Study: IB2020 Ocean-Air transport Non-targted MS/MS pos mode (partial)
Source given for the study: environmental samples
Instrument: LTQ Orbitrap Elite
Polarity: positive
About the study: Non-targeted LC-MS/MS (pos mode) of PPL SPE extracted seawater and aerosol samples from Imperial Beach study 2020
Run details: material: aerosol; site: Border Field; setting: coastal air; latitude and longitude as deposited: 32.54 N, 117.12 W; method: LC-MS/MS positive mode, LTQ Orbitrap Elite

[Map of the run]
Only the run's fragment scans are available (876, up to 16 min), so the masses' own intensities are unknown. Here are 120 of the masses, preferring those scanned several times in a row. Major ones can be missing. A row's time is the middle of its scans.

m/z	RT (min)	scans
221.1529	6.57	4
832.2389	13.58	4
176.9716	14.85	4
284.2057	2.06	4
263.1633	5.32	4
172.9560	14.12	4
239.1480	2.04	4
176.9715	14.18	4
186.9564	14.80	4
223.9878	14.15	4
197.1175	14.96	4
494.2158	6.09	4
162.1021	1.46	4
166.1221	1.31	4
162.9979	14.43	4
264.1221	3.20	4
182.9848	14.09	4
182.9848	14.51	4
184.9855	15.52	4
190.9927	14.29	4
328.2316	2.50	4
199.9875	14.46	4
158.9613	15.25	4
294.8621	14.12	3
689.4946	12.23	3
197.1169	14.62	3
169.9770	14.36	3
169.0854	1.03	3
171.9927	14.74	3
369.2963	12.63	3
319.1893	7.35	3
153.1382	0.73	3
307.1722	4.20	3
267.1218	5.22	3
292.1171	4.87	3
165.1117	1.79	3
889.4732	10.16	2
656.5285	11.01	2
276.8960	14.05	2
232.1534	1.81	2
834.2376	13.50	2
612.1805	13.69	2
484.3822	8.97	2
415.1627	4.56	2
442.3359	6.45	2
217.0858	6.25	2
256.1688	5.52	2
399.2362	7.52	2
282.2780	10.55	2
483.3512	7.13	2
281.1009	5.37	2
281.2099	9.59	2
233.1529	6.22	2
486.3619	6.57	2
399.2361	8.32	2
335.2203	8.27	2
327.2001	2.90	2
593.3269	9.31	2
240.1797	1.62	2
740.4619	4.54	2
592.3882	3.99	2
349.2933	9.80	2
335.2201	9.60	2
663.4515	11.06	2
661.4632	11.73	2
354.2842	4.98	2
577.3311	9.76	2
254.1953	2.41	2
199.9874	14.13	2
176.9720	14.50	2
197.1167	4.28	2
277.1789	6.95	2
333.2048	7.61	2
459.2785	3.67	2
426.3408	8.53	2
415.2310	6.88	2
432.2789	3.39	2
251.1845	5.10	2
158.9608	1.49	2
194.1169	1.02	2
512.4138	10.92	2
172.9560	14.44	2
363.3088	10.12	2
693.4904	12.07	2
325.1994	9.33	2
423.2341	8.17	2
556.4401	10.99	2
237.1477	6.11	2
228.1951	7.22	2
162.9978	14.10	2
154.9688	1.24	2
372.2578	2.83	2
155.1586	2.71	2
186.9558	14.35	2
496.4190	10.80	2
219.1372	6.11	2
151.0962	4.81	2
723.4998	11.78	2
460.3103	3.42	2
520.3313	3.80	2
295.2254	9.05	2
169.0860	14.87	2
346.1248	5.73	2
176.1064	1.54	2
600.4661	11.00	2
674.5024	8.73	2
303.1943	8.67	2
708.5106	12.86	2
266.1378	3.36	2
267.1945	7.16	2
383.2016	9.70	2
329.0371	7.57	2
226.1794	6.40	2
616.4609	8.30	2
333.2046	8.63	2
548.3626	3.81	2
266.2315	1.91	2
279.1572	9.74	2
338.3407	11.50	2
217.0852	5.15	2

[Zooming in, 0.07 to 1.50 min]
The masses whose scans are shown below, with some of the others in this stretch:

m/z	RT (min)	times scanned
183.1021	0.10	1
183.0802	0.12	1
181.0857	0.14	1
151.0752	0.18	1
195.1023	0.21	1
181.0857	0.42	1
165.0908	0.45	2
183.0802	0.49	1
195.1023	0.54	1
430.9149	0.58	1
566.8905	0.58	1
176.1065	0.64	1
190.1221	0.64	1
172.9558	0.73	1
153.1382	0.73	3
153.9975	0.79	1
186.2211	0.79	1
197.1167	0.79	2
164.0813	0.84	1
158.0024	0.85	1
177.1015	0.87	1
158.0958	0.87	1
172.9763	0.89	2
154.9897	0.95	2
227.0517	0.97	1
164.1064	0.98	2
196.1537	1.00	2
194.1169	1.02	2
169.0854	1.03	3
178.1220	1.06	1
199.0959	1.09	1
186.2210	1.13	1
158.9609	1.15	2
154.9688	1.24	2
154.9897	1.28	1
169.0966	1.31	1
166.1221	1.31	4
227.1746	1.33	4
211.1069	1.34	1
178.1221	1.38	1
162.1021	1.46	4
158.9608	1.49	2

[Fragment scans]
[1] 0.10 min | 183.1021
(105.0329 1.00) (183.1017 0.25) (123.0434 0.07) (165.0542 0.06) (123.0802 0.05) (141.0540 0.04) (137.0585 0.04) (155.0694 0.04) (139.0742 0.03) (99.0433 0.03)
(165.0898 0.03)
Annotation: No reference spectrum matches. Formula: undetermined. By mass alone: 123.0802 C8H11O+, 123.0434 C7H7O2+.

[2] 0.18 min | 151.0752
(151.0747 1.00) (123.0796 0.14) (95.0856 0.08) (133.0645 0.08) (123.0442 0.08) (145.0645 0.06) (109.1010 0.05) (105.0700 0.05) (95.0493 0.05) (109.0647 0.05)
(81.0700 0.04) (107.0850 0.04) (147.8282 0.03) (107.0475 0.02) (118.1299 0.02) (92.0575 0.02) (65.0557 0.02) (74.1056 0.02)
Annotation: Ion formula C9H11O2+; adduct and structure open. Confidence 1.00.
Peaks:
81.0700 C6H9+ (C3H2O2 lost)
95.0493 C6H7O+ (C3H4O lost)
95.0856 C7H11+ (C2O2 lost)
105.0700 C8H9+ (CH2O2 lost)
107.0850 C8H11+ (CO2 lost)
109.0647 C7H9O+ (C2H2O lost)
123.0442 C7H7O2+ (C2H4 lost)
123.0796 C8H11O+ (CO lost)
133.0645 C9H9O+ (H2O lost)
151.0747 precursor

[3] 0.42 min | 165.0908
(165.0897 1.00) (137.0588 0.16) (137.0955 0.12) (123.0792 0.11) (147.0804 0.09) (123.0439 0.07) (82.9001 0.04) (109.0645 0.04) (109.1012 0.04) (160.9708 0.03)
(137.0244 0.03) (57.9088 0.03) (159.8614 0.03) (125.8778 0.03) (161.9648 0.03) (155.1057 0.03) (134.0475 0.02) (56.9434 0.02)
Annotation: Likely formula C10H12O2 ([M+H]+, ion C10H13O2+). Confidence 0.79.
Peaks:
109.0645 C7H9O+ (C3H4O lost)
109.1012 C8H13+ (C2O2 lost)
123.0439 C7H7O2+ (C3H6 lost)
123.0792 C8H11O+ (C2H2O lost)
137.0588 C8H9O2+ (C2H4 lost)
137.0955 C9H13O+ (CO lost)
147.0804 C10H11O+ (H2O lost)
165.0897 precursor

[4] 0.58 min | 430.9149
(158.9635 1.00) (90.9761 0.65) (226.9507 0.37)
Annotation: Likely salt cluster ion. Confidence 0.84.

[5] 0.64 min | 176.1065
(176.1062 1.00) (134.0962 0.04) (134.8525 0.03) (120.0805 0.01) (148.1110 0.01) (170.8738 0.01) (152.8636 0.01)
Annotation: Ion formula C11H14NO+; adduct and structure open. Confidence 0.99.
Peaks:
120.0805 C8H10N+ (C3H4O lost)
134.0962 C9H12N+ (C2H2O lost)
148.1110 C10H14N+ (CO lost)
176.1062 precursor

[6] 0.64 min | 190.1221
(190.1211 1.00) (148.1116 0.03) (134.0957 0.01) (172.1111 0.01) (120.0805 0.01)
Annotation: Ion formula C12H16NO+; adduct and structure open. Confidence 1.00.
Peaks:
120.0805 C8H10N+ (C4H6O lost)
134.0957 C9H12N+ (C3H4O lost)
148.1116 C10H14N+ (C2H2O lost)
172.1111 C12H14N+ (H2O lost)
190.1211 precursor

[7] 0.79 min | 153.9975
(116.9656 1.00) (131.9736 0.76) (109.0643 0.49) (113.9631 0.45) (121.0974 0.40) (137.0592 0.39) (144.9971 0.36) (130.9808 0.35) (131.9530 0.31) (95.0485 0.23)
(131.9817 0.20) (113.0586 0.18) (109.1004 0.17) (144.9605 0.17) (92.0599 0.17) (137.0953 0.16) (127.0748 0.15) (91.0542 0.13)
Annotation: Likely inorganic or metal-containing ion. A better scan would help confirm this. Confidence 0.78.

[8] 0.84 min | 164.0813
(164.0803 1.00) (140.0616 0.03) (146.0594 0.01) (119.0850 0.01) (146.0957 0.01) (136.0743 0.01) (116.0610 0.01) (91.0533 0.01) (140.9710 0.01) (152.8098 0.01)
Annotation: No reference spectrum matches. Formula: undetermined. By mass alone: 119.0850 C9H11+.

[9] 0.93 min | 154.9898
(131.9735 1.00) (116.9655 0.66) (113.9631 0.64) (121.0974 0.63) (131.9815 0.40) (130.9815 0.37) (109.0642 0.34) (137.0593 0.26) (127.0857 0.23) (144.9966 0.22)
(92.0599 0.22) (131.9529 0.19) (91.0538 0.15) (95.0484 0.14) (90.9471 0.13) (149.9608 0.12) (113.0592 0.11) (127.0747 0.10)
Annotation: Probably not a sample metabolite as such: iron adduct ion, FeC4H7N2O+. Confidence 0.95.

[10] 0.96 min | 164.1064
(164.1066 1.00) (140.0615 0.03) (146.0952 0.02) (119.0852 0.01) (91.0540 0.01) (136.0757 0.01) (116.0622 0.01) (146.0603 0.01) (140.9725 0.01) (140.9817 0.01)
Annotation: Likely formula C10H13NO ([M+H]+, ion C10H14NO+).

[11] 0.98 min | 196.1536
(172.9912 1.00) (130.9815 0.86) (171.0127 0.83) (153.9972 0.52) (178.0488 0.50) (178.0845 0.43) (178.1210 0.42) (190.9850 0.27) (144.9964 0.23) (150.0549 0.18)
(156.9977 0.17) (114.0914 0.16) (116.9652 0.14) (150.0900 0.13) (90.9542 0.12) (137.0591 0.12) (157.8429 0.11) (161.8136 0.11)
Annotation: Tentative composition C8H22NO4+. Another ion of the same compound would help confirm this.

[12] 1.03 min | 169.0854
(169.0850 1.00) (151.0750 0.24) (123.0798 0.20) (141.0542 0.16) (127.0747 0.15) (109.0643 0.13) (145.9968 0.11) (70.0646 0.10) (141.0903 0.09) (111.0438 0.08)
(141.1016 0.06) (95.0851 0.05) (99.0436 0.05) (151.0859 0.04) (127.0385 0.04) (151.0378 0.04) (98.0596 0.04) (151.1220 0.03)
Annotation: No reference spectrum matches. Formula: undetermined. Losses from the precursor: H2O to 151.0750, C2H4 to 141.0542, C2H2O to 127.0747, CH2O2 to 123.0798. By mass alone: 151.0750 C9H11O2+, 141.0903 C8H13O2+, 141.0542 C7H9O3+, 127.0747 C7H11O2+, 127.0385 C6H7O3+, 123.0798 C8H11O+, 111.0438 C6H7O2+, 109.0643 C7H9O+, 99.0436 C5H7O2+, 98.0596 C5H8NO+, 95.0851 C7H11+.

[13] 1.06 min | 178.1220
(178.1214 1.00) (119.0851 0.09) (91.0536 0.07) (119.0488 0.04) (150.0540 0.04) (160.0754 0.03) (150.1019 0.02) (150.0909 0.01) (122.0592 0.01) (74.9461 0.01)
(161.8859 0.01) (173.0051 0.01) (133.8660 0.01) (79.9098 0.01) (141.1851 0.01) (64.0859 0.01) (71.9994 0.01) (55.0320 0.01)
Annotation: Tentative composition C11H16NO+. The call may need more than this one scan. Confidence 0.84.
Structure candidates for C11H15NO [M+H]+, most likely first:
0.07 CC(=O)NC(C)Cc1ccccc1
0.03 Mephedrone, CNC(C)C(=O)c1ccc(C)cc1
0.90 not listed
Peaks:
91.0536 C7H7+ (C4H9NO lost)
119.0488 C8H7O+ (C3H9N lost)
119.0851 C9H11+ (C2H5NO lost)
122.0592 C7H8NO+ (C4H8 lost)
150.0909 C9H12NO+ (C2H4 lost)
178.1214 precursor

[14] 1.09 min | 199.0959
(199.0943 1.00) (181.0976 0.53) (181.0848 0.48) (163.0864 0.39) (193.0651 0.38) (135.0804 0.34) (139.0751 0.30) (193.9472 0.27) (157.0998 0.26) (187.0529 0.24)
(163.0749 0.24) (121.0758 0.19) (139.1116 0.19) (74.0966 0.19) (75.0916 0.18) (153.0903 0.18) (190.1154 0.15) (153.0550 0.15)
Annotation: Tentative composition C10H15O4+.

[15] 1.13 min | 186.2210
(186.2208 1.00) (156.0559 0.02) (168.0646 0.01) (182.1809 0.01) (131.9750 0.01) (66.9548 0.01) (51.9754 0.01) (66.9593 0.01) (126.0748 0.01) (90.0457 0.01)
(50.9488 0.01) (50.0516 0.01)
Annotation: Tentative composition C12H28N+.

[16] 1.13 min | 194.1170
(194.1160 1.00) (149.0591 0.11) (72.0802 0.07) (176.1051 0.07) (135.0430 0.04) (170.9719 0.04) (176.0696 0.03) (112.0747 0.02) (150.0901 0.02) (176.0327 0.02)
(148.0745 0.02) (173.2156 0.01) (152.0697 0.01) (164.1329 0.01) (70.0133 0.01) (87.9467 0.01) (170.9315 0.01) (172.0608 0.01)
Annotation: Ion formula C11H16NO2+; adduct and structure open. A better scan would help confirm this. Confidence 0.97.
Peaks:
72.0802 C4H10N+
112.0747 C6H10NO+ (C5H6O lost)
135.0430 C8H7O2+ (C3H9N lost)
148.0745 C9H10NO+ (C2H6O lost)
149.0591 C9H9O2+ (C2H7N lost)
150.0901 C9H12NO+ (C2H4O lost)
152.0697 C8H10NO2+ (C3H6 lost)
194.1160 precursor

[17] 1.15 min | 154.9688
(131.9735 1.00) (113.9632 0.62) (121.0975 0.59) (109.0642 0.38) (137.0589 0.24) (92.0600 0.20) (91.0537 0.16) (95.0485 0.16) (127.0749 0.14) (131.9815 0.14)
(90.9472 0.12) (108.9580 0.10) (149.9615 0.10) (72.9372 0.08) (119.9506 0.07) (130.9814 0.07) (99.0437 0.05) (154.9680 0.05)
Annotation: Likely inorganic or metal-containing ion. Confidence 0.80.

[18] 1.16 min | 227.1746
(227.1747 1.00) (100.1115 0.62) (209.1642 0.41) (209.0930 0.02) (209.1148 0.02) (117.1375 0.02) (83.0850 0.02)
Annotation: Likely formula C12H22N2O2 ([M+H]+, ion C12H23N2O2+). Confidence 0.83.
Structure candidates for C12H22N2O2 [M+H]+, most likely first:
0.37 1,8-diazacyclotetradecane-2,7-dione, O=C1CCCCC(=O)NCCCCCCN1
0.63 not listed
Peaks:
100.1115 C6H14N+
209.1642 C12H21N2O+ (H2O lost)
227.1747 precursor

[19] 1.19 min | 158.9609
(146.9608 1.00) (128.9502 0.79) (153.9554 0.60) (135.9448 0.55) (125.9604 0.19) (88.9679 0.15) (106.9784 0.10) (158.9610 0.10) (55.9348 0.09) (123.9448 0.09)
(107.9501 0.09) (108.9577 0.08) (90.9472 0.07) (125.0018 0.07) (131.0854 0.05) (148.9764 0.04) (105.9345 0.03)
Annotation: Likely inorganic or metal-containing ion. Confidence 0.80.

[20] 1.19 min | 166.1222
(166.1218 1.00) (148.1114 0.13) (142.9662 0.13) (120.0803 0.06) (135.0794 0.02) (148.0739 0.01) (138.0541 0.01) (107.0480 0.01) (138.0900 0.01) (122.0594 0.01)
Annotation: Ion formula C10H16NO+; adduct and structure open. Confidence 1.00.
Peaks:
107.0480 C7H7O+ (C3H9N lost)
120.0803 C8H10N+ (C2H6O lost)
122.0594 C7H8NO+ (C3H8 lost)
135.0794 C9H11O+ (CH5N lost)
138.0900 C8H12NO+ (C2H4 lost)
148.1114 C10H14N+ (H2O lost)
166.1218 precursor

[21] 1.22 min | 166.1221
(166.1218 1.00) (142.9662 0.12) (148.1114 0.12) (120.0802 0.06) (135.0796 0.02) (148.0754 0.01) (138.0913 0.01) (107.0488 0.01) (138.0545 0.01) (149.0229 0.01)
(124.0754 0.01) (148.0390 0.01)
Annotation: Ion formula C10H16NO+; adduct and structure open. Confidence 1.00.
Peaks:
107.0488 C7H7O+ (C3H9N lost)
120.0802 C8H10N+ (C2H6O lost)
124.0754 C7H10NO+ (C3H6 lost)
135.0796 C9H11O+ (CH5N lost)
138.0913 C8H12NO+ (C2H4 lost)
148.1114 C10H14N+ (H2O lost)
166.1218 precursor

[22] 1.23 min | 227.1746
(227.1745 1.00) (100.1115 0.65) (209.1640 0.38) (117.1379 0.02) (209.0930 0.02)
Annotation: Likely formula C12H22N2O2 ([M+H]+, ion C12H23N2O2+). Confidence 0.82.
Structure candidates for C12H22N2O2 [M+H]+, most likely first:
0.37 1,8-diazacyclotetradecane-2,7-dione, O=C1CCCCC(=O)NCCCCCCN1
0.63 not listed
Peaks:
100.1115 C6H14N+
209.1640 C12H21N2O+ (H2O lost)
227.1745 precursor

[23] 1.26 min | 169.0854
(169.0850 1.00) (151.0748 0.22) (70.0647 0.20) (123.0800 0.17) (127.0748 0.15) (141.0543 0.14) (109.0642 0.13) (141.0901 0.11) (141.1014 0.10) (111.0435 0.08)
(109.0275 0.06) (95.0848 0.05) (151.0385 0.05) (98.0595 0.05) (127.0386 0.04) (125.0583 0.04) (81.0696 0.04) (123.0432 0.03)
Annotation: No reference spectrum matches. Formula: undetermined. Losses from the precursor: H2O to 151.0748, C2H4 to 141.0543, C2H2O to 127.0748, CH2O2 to 123.0800. By mass alone: 151.0748 C9H11O2+, 141.0901 C8H13O2+, 141.0543 C7H9O3+, 127.0748 C7H11O2+, 127.0386 C6H7O3+, 123.0800 C8H11O+, 123.0432 C7H7O2+, 111.0435 C6H7O2+, 109.0642 C7H9O+, 109.0275 C6H5O2+, 98.0595 C5H8NO+, 95.0848 C7H11+, 81.0696 C6H9+.

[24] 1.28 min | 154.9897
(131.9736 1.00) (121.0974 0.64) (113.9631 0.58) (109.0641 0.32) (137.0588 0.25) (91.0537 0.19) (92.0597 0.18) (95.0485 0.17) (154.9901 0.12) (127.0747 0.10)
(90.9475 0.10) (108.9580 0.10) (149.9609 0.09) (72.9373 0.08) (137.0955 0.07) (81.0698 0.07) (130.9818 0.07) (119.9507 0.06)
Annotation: Probably not a sample metabolite as such: iron adduct ion, FeC4H7N2O+. Confidence 0.95.

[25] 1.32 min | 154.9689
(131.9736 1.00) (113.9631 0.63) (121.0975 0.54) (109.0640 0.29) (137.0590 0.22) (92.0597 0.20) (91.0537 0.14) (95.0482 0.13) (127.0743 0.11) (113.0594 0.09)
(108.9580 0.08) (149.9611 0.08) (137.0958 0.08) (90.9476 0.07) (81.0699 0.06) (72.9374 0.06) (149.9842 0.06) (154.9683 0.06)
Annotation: Likely inorganic or metal-containing ion. Confidence 0.80.

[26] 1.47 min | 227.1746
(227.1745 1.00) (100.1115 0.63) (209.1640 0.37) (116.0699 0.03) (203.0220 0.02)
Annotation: Likely formula C12H22N2O2 ([M+H]+, ion C12H23N2O2+). Confidence 0.82.
Structure candidates for C12H22N2O2 [M+H]+, most likely first:
0.37 1,8-diazacyclotetradecane-2,7-dione, O=C1CCCCC(=O)NCCCCCCN1
0.63 not listed
Peaks:
100.1115 C6H14N+
116.0699 C5H10NO2+
209.1640 C12H21N2O+ (H2O lost)
227.1745 precursor

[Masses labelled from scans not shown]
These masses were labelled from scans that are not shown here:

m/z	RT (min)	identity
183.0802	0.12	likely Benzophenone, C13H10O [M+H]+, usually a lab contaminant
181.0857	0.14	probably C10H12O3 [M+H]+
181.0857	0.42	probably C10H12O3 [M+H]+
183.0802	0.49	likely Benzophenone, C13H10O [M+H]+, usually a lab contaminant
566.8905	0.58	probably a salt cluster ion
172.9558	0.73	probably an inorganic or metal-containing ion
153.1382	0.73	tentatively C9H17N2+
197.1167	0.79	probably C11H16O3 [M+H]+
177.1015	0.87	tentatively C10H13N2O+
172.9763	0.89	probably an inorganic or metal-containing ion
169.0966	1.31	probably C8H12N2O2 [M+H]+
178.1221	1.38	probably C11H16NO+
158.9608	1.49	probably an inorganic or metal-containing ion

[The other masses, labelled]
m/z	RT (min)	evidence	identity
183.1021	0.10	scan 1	unknown
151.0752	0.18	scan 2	C9H11O2+
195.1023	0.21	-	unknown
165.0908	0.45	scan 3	probably C10H12O2 [M+H]+
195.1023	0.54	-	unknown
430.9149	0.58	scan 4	probably a salt cluster ion
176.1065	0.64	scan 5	C11H14NO+
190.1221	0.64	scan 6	C12H16NO+
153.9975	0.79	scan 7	probably an inorganic or metal-containing ion
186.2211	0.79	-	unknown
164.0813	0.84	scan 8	unknown
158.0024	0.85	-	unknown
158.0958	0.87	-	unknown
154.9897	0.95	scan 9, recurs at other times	probably an iron adduct ion (perhaps background, or a peak's tail)
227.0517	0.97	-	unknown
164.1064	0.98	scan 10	probably C10H13NO [M+H]+
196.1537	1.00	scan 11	tentatively C8H22NO4+
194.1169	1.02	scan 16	probably C11H16NO2+
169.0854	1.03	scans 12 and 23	unknown
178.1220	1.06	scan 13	tentatively C11H16NO+
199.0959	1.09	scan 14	tentatively C10H15O4+
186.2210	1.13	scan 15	tentatively C12H28N+
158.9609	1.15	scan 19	probably an inorganic or metal-containing ion
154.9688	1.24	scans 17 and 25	probably an inorganic or metal-containing ion
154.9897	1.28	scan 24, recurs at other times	probably an iron adduct ion (perhaps background, or a peak's tail)
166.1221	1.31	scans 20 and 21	C10H16NO+
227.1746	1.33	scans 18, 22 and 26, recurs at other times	probably C12H22N2O2 [M+H]+ (perhaps background, or a peak's tail)
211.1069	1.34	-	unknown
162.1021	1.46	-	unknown